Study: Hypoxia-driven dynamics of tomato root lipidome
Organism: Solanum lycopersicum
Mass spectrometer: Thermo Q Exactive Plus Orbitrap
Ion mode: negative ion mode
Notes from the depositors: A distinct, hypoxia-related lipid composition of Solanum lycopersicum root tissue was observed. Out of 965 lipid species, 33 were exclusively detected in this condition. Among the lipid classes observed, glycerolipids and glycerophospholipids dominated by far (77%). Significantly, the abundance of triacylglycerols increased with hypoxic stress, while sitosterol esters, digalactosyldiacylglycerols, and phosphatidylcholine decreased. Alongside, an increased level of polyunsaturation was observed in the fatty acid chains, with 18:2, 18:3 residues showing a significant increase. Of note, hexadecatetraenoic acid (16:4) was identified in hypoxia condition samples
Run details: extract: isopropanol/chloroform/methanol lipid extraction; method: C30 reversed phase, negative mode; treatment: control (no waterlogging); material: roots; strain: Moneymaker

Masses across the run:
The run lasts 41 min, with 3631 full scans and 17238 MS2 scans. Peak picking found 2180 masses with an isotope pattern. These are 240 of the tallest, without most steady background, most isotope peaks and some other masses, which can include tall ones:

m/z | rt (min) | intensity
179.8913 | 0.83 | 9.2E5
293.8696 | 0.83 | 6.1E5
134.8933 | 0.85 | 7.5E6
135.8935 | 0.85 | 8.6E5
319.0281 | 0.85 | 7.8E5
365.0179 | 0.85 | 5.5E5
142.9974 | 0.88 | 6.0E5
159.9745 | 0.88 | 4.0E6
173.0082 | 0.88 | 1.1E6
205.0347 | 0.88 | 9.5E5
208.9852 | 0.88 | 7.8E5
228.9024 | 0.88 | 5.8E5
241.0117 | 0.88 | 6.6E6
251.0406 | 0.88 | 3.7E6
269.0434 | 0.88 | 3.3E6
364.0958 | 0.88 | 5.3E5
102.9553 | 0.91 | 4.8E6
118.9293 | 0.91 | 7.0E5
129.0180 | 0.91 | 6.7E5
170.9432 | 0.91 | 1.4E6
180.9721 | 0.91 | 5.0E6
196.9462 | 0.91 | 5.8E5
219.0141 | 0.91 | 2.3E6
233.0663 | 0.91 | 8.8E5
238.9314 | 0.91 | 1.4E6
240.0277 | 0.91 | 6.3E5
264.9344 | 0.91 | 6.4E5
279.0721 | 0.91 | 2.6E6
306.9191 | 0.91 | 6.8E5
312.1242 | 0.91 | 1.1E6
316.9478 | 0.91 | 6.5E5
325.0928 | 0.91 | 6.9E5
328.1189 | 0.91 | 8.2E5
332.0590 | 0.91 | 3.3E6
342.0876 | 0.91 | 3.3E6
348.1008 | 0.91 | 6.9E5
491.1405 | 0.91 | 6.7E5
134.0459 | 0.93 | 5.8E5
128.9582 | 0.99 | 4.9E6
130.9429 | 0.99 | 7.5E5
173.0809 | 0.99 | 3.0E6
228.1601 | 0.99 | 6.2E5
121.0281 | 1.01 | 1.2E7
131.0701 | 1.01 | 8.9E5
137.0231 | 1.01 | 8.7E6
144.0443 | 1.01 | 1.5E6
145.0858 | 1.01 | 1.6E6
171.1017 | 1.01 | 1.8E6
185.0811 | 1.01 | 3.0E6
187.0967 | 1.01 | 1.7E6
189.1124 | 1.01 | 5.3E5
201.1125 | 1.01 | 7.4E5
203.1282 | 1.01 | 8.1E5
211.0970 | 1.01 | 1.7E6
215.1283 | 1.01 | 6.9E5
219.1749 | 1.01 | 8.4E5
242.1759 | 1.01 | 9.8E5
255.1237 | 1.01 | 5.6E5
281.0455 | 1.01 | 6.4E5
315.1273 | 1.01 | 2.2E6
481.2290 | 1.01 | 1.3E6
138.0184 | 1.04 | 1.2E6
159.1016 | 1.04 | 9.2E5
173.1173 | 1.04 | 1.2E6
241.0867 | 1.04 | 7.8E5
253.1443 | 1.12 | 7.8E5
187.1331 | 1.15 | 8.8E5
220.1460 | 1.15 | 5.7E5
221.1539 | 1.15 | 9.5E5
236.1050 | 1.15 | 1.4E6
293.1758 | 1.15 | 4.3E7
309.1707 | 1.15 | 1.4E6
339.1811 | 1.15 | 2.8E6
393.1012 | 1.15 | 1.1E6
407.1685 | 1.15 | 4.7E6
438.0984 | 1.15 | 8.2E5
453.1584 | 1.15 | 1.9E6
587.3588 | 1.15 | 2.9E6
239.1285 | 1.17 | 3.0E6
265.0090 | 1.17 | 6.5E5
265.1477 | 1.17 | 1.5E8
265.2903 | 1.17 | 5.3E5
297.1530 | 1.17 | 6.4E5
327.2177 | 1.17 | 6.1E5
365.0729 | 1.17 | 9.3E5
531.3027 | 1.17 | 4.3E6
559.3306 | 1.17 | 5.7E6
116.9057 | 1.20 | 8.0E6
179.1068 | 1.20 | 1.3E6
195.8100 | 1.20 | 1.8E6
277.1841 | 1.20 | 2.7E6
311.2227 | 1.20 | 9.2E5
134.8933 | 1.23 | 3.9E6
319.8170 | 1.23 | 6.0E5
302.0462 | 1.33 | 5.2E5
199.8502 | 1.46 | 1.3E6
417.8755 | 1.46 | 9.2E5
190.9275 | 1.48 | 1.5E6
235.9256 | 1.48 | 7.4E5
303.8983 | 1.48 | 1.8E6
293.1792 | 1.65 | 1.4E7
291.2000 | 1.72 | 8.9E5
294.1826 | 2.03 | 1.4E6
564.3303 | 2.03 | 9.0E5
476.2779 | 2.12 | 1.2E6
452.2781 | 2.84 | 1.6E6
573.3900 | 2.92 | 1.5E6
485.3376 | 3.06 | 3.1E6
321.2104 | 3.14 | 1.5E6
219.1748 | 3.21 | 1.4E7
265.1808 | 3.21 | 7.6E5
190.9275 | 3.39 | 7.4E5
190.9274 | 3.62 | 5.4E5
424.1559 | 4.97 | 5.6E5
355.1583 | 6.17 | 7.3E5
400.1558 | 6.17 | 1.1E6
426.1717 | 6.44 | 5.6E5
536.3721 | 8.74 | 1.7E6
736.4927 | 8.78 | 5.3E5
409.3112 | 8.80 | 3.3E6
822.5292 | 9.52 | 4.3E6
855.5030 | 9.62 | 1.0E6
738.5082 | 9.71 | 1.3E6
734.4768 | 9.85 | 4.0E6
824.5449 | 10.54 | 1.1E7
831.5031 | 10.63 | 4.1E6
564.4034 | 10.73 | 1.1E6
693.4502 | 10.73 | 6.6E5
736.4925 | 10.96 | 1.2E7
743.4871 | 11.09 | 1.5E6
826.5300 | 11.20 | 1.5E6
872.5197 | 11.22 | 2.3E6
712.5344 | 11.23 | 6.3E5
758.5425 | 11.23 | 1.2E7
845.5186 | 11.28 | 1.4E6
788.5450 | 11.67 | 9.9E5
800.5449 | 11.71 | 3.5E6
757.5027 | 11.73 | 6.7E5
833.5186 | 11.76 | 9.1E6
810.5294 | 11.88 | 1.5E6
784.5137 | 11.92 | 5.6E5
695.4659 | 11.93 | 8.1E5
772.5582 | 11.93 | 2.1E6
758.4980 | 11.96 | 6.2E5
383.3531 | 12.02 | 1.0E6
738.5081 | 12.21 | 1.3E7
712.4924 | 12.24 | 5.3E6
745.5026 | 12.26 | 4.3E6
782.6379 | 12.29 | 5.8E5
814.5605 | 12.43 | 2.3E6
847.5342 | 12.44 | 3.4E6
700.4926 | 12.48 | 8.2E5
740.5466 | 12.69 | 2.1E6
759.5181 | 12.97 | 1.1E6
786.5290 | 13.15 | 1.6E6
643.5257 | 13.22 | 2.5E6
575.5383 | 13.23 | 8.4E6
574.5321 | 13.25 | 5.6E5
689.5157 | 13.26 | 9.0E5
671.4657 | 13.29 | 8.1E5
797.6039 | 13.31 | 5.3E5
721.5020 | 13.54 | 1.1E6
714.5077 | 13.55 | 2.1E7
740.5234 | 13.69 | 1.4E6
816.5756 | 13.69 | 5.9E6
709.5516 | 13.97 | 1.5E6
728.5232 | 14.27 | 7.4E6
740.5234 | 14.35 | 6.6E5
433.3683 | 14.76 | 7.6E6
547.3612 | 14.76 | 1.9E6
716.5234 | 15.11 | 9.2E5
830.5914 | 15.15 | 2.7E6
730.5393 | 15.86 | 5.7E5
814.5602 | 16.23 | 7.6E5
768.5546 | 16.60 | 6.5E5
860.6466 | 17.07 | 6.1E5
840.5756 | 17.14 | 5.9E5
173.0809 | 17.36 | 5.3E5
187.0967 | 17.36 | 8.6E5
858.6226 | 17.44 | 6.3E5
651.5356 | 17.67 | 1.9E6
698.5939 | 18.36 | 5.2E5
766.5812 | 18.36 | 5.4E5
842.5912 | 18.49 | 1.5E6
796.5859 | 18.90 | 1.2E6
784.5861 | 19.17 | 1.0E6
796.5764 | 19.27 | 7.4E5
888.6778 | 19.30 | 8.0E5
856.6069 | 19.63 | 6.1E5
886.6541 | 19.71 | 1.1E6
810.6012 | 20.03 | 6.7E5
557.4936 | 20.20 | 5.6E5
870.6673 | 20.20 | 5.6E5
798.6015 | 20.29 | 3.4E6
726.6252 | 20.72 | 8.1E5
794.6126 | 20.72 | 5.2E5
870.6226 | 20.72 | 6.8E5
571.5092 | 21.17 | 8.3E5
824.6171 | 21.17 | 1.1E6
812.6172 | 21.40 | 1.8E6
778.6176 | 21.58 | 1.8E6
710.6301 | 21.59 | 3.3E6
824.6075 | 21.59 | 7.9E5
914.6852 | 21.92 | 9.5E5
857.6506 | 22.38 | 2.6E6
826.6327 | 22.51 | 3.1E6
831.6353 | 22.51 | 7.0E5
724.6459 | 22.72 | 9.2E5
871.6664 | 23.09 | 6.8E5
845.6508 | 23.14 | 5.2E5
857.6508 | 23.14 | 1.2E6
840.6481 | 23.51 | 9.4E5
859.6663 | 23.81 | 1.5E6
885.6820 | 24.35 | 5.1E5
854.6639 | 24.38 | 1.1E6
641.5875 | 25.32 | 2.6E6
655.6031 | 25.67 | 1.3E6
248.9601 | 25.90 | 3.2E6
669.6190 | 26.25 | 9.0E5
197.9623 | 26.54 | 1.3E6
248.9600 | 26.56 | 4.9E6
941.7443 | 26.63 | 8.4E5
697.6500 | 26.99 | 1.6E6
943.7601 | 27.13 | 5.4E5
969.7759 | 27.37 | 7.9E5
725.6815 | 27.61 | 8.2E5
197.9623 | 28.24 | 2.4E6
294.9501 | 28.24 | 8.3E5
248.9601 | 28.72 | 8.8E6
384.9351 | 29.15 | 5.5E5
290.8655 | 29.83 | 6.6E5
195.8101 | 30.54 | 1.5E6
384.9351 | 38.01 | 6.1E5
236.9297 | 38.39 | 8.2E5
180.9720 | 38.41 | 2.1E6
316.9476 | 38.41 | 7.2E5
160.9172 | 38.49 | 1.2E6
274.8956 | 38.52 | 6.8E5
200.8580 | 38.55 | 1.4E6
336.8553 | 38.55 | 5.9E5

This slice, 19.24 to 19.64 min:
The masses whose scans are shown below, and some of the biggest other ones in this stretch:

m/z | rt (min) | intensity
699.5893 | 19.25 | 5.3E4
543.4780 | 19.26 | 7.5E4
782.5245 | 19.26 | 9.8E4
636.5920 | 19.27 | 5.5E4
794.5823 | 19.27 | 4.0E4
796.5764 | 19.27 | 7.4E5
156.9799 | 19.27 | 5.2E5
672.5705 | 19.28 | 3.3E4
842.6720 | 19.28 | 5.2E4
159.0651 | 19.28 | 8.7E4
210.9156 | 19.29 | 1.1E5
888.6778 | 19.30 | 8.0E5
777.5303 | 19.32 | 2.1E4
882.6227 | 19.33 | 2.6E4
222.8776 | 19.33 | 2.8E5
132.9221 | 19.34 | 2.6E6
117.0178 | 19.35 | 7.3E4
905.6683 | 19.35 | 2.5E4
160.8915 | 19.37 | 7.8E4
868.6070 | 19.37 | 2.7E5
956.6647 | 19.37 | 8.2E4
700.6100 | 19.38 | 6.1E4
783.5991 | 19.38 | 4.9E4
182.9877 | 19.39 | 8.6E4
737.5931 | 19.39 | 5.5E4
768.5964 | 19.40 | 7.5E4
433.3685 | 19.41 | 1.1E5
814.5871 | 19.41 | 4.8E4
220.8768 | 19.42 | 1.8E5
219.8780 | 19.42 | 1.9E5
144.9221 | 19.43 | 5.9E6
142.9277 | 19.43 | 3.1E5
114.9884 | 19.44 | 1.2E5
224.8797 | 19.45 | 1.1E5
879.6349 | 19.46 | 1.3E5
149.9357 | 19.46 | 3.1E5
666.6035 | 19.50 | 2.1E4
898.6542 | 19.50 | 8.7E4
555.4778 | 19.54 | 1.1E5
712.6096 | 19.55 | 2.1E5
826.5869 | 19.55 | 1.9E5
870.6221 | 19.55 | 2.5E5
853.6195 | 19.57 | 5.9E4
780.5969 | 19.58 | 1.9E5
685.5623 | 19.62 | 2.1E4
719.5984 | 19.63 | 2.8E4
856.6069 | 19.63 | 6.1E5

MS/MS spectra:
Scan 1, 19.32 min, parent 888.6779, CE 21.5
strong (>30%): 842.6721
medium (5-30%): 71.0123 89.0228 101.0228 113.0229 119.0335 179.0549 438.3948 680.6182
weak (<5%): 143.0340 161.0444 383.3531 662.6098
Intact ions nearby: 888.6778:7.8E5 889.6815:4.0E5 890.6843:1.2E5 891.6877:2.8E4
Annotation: Ion formula C49H94NO12-; adduct and structure open. Estimated probability 0.99. Class: Sphingolipids.
Peaks: 842.6721 C48H92NO10- loss of CH2O2 | 680.6182 C42H82NO5- | 662.6098 C42H80NO4- | 438.3948 C27H52NO3- | 383.3531 C24H47O3- | 179.0549 C6H11O6- | 161.0444 C6H9O5- | 143.0340 C6H7O4-

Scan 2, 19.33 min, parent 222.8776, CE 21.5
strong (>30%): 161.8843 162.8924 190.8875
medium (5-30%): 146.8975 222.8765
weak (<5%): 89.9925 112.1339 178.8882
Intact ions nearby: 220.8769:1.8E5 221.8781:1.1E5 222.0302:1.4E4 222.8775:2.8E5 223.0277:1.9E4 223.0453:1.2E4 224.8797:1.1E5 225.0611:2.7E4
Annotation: Likely inorganic or metal-containing ion. Estimated probability 0.80.

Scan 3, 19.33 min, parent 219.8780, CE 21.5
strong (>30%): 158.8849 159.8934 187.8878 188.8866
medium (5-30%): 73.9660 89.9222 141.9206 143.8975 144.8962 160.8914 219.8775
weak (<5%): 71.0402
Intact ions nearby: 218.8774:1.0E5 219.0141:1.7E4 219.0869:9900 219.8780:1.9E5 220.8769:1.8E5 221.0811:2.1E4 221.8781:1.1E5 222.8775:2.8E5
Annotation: Likely inorganic or metal-containing ion. Estimated probability 0.80.

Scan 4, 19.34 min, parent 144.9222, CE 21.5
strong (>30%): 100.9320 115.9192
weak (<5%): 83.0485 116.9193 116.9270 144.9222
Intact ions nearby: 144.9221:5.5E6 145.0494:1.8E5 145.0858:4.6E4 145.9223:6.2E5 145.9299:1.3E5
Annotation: Likely inorganic or metal-containing ion. Estimated probability 0.80.

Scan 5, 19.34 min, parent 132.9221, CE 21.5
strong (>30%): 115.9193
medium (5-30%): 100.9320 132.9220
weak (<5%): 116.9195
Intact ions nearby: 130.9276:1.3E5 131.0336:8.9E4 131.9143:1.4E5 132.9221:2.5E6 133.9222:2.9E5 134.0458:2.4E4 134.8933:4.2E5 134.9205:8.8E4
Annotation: Likely inorganic or metal-containing ion. This scan alone may not settle the call. Estimated probability 0.78.

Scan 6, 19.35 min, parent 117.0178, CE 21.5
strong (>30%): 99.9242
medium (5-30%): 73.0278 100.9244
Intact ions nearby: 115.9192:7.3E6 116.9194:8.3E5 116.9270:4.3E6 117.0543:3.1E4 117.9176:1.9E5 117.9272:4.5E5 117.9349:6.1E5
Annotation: Likely inorganic or metal-containing ion. Estimated probability 0.80. The spectrum may be mixed.

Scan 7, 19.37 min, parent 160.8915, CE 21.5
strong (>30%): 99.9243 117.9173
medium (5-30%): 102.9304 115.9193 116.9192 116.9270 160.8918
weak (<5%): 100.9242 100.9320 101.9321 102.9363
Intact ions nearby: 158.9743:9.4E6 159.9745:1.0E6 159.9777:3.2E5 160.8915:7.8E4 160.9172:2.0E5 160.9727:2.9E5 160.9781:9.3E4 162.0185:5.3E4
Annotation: Likely inorganic or metal-containing ion. Estimated probability 0.80. The spectrum may be mixed.

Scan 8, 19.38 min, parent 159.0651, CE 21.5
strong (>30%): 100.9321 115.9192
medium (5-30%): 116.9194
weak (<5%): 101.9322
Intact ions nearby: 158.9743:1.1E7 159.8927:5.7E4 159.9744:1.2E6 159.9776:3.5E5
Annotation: Likely inorganic or metal-containing ion. Estimated probability 0.80. The spectrum may be mixed.

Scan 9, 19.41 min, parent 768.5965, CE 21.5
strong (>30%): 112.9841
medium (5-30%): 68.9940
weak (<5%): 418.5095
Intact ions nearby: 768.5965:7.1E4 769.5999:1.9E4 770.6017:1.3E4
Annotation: Best ion formula, uncertain: C42H83NNaO9-. Another ion of the same compound would help confirm this. Some main peaks are unassigned, so the spectrum may be mixed.

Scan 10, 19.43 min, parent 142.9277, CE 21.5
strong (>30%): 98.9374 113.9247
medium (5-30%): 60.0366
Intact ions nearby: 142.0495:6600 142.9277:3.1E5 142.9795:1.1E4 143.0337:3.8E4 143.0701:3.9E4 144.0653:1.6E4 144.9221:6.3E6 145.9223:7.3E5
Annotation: Likely inorganic or metal-containing ion. This scan alone may not settle the call. Estimated probability 0.78.

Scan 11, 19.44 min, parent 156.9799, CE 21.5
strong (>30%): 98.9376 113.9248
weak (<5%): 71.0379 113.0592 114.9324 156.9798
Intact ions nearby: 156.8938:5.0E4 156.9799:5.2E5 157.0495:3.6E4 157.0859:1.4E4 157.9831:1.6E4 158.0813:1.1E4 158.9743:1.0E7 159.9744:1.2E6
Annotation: Likely inorganic or metal-containing ion. Estimated probability 0.80.

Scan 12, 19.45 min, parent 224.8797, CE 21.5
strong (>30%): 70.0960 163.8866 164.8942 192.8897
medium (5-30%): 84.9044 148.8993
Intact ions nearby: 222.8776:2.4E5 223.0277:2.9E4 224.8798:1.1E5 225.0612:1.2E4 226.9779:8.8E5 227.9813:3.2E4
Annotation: Likely inorganic or metal-containing ion. Estimated probability 0.80.

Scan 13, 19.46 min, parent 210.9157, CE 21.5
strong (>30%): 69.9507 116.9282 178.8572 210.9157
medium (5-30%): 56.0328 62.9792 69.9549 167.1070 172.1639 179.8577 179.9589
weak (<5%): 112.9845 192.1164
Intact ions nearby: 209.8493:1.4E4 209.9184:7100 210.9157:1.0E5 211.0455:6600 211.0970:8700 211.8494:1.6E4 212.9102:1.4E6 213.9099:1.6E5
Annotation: Likely inorganic or metal-containing ion. Estimated probability 0.80.

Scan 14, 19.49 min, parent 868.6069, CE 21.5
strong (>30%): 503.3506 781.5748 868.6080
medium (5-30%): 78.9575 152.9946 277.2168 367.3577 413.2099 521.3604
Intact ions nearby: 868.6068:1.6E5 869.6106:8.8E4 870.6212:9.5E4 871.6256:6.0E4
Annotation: The fragments point to phosphatidylserine: PS 18:3_24:0, C48H88NO10P, [M-H]-.
Peaks: 868.6080 C48H87NO10P- precursor | 781.5748 C45H82O8P- loss of C3H5NO2 | 521.3604 C27H54O7P- | 503.3506 C27H52O6P- | 413.2099 C21H34O6P- | 367.3577 C24H47O2- | 277.2168 C18H29O2-

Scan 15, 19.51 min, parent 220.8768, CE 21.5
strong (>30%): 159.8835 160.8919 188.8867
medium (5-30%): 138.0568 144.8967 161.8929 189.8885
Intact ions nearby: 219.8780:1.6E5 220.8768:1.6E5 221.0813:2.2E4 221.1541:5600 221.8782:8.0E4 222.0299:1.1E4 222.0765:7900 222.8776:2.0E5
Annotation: Likely inorganic or metal-containing ion. Estimated probability 0.80.

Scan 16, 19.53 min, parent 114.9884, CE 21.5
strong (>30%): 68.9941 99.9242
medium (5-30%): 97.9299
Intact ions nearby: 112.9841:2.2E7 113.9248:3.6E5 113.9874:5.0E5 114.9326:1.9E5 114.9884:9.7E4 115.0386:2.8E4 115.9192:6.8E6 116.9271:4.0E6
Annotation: Likely inorganic or metal-containing ion. This scan alone may not settle the call. Estimated probability 0.78. The spectrum may be mixed.

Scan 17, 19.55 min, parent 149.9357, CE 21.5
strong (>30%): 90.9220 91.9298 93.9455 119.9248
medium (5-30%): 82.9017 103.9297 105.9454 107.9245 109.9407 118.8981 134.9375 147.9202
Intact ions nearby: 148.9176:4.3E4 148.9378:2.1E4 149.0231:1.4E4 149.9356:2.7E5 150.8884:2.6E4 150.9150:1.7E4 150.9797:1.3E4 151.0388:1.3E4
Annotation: Likely inorganic or metal-containing ion. Estimated probability 0.80.

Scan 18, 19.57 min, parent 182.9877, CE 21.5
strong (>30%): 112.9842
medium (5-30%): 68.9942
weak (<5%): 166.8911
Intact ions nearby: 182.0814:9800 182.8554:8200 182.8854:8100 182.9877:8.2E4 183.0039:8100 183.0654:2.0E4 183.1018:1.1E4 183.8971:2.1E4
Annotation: Likely inorganic or metal-containing ion. This scan alone may not settle the call. Estimated probability 0.78.

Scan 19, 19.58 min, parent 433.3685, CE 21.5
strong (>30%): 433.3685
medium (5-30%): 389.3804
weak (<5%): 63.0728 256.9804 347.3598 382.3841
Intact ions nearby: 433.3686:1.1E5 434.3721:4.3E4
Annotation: Ion formula C28H49O3-; adduct and structure open. This scan alone may not settle the call.

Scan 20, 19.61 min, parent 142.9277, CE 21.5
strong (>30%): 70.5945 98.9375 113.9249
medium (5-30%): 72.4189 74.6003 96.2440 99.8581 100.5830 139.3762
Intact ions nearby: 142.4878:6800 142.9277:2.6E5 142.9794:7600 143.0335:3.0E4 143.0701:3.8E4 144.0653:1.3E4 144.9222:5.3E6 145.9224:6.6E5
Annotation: Likely inorganic or metal-containing ion. This scan alone may not settle the call. Estimated probability 0.78.

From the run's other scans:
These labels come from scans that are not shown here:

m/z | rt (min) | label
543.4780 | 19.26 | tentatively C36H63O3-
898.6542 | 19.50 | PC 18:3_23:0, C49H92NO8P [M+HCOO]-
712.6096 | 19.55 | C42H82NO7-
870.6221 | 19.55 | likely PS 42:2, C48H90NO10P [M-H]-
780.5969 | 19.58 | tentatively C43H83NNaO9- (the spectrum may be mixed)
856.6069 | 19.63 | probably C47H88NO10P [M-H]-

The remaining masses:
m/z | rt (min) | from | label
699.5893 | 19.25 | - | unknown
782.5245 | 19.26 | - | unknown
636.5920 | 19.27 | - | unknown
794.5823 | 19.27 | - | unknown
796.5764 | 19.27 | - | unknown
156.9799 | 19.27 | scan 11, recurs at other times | probably an inorganic or metal-containing ion (perhaps background, or a peak's tail)
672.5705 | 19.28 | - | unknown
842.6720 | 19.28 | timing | probably [M-H]- of the molecule that gives 888.6778 (C48H93NO10)
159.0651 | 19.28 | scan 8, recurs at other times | probably an inorganic or metal-containing ion (perhaps background, or a peak's tail)
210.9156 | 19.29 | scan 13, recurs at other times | probably an inorganic or metal-containing ion (perhaps background, or a peak's tail)
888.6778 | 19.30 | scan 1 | C49H94NO12-, which with 842.6720, 905.6683 and 956.6647 fits [M+HCOO]- of C48H93NO10
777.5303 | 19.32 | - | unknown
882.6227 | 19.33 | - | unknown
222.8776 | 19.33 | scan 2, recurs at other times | probably an inorganic or metal-containing ion (perhaps background, or a peak's tail)
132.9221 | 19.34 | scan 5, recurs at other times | probably an inorganic or metal-containing ion (perhaps background, or a peak's tail)
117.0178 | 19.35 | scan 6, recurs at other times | probably an inorganic or metal-containing ion (perhaps background, or a peak's tail)
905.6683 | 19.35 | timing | probably [M+NO3]- of the molecule that gives 888.6778 (C48H93NO10)
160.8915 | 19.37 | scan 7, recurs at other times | probably an inorganic or metal-containing ion (perhaps background, or a peak's tail)
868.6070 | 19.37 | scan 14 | PS 18:3_24:0, C48H88NO10P [M-H]-
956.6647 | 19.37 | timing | probably [M+HCOO+HCOONa]- of the molecule that gives 888.6778 (C48H93NO10)
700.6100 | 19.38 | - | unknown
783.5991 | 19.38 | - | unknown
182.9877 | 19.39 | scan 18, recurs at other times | probably an inorganic or metal-containing ion (perhaps background, or a peak's tail)
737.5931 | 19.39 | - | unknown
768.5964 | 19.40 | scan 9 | tentatively C42H83NNaO9- (the spectrum may be mixed)
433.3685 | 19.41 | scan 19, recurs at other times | probably C28H49O3- (perhaps background, or a peak's tail)
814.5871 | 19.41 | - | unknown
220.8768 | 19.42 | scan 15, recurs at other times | probably an inorganic or metal-containing ion (perhaps background, or a peak's tail)
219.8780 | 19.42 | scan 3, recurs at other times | probably an inorganic or metal-containing ion (perhaps background, or a peak's tail)
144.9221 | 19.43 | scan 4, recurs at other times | probably an inorganic or metal-containing ion (perhaps background, or a peak's tail)
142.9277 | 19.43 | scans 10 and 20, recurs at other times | probably an inorganic or metal-containing ion (perhaps background, or a peak's tail)
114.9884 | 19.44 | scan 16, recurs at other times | probably an inorganic or metal-containing ion (perhaps background, or a peak's tail)
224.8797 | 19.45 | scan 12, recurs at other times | probably an inorganic or metal-containing ion (perhaps background, or a peak's tail)
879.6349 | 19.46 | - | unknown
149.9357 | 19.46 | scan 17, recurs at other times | probably an inorganic or metal-containing ion (perhaps background, or a peak's tail)
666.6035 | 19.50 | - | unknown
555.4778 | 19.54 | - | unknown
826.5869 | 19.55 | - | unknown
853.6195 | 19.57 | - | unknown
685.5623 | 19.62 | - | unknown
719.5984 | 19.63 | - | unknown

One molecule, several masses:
- At 19.30 min, 4 masses probably come from one molecule, C48H93NO10: 888.6778 [M+HCOO]-, 842.6720 [M-H]-, 905.6683 [M+NO3]- and 956.6647 [M+HCOO+HCOONa]-.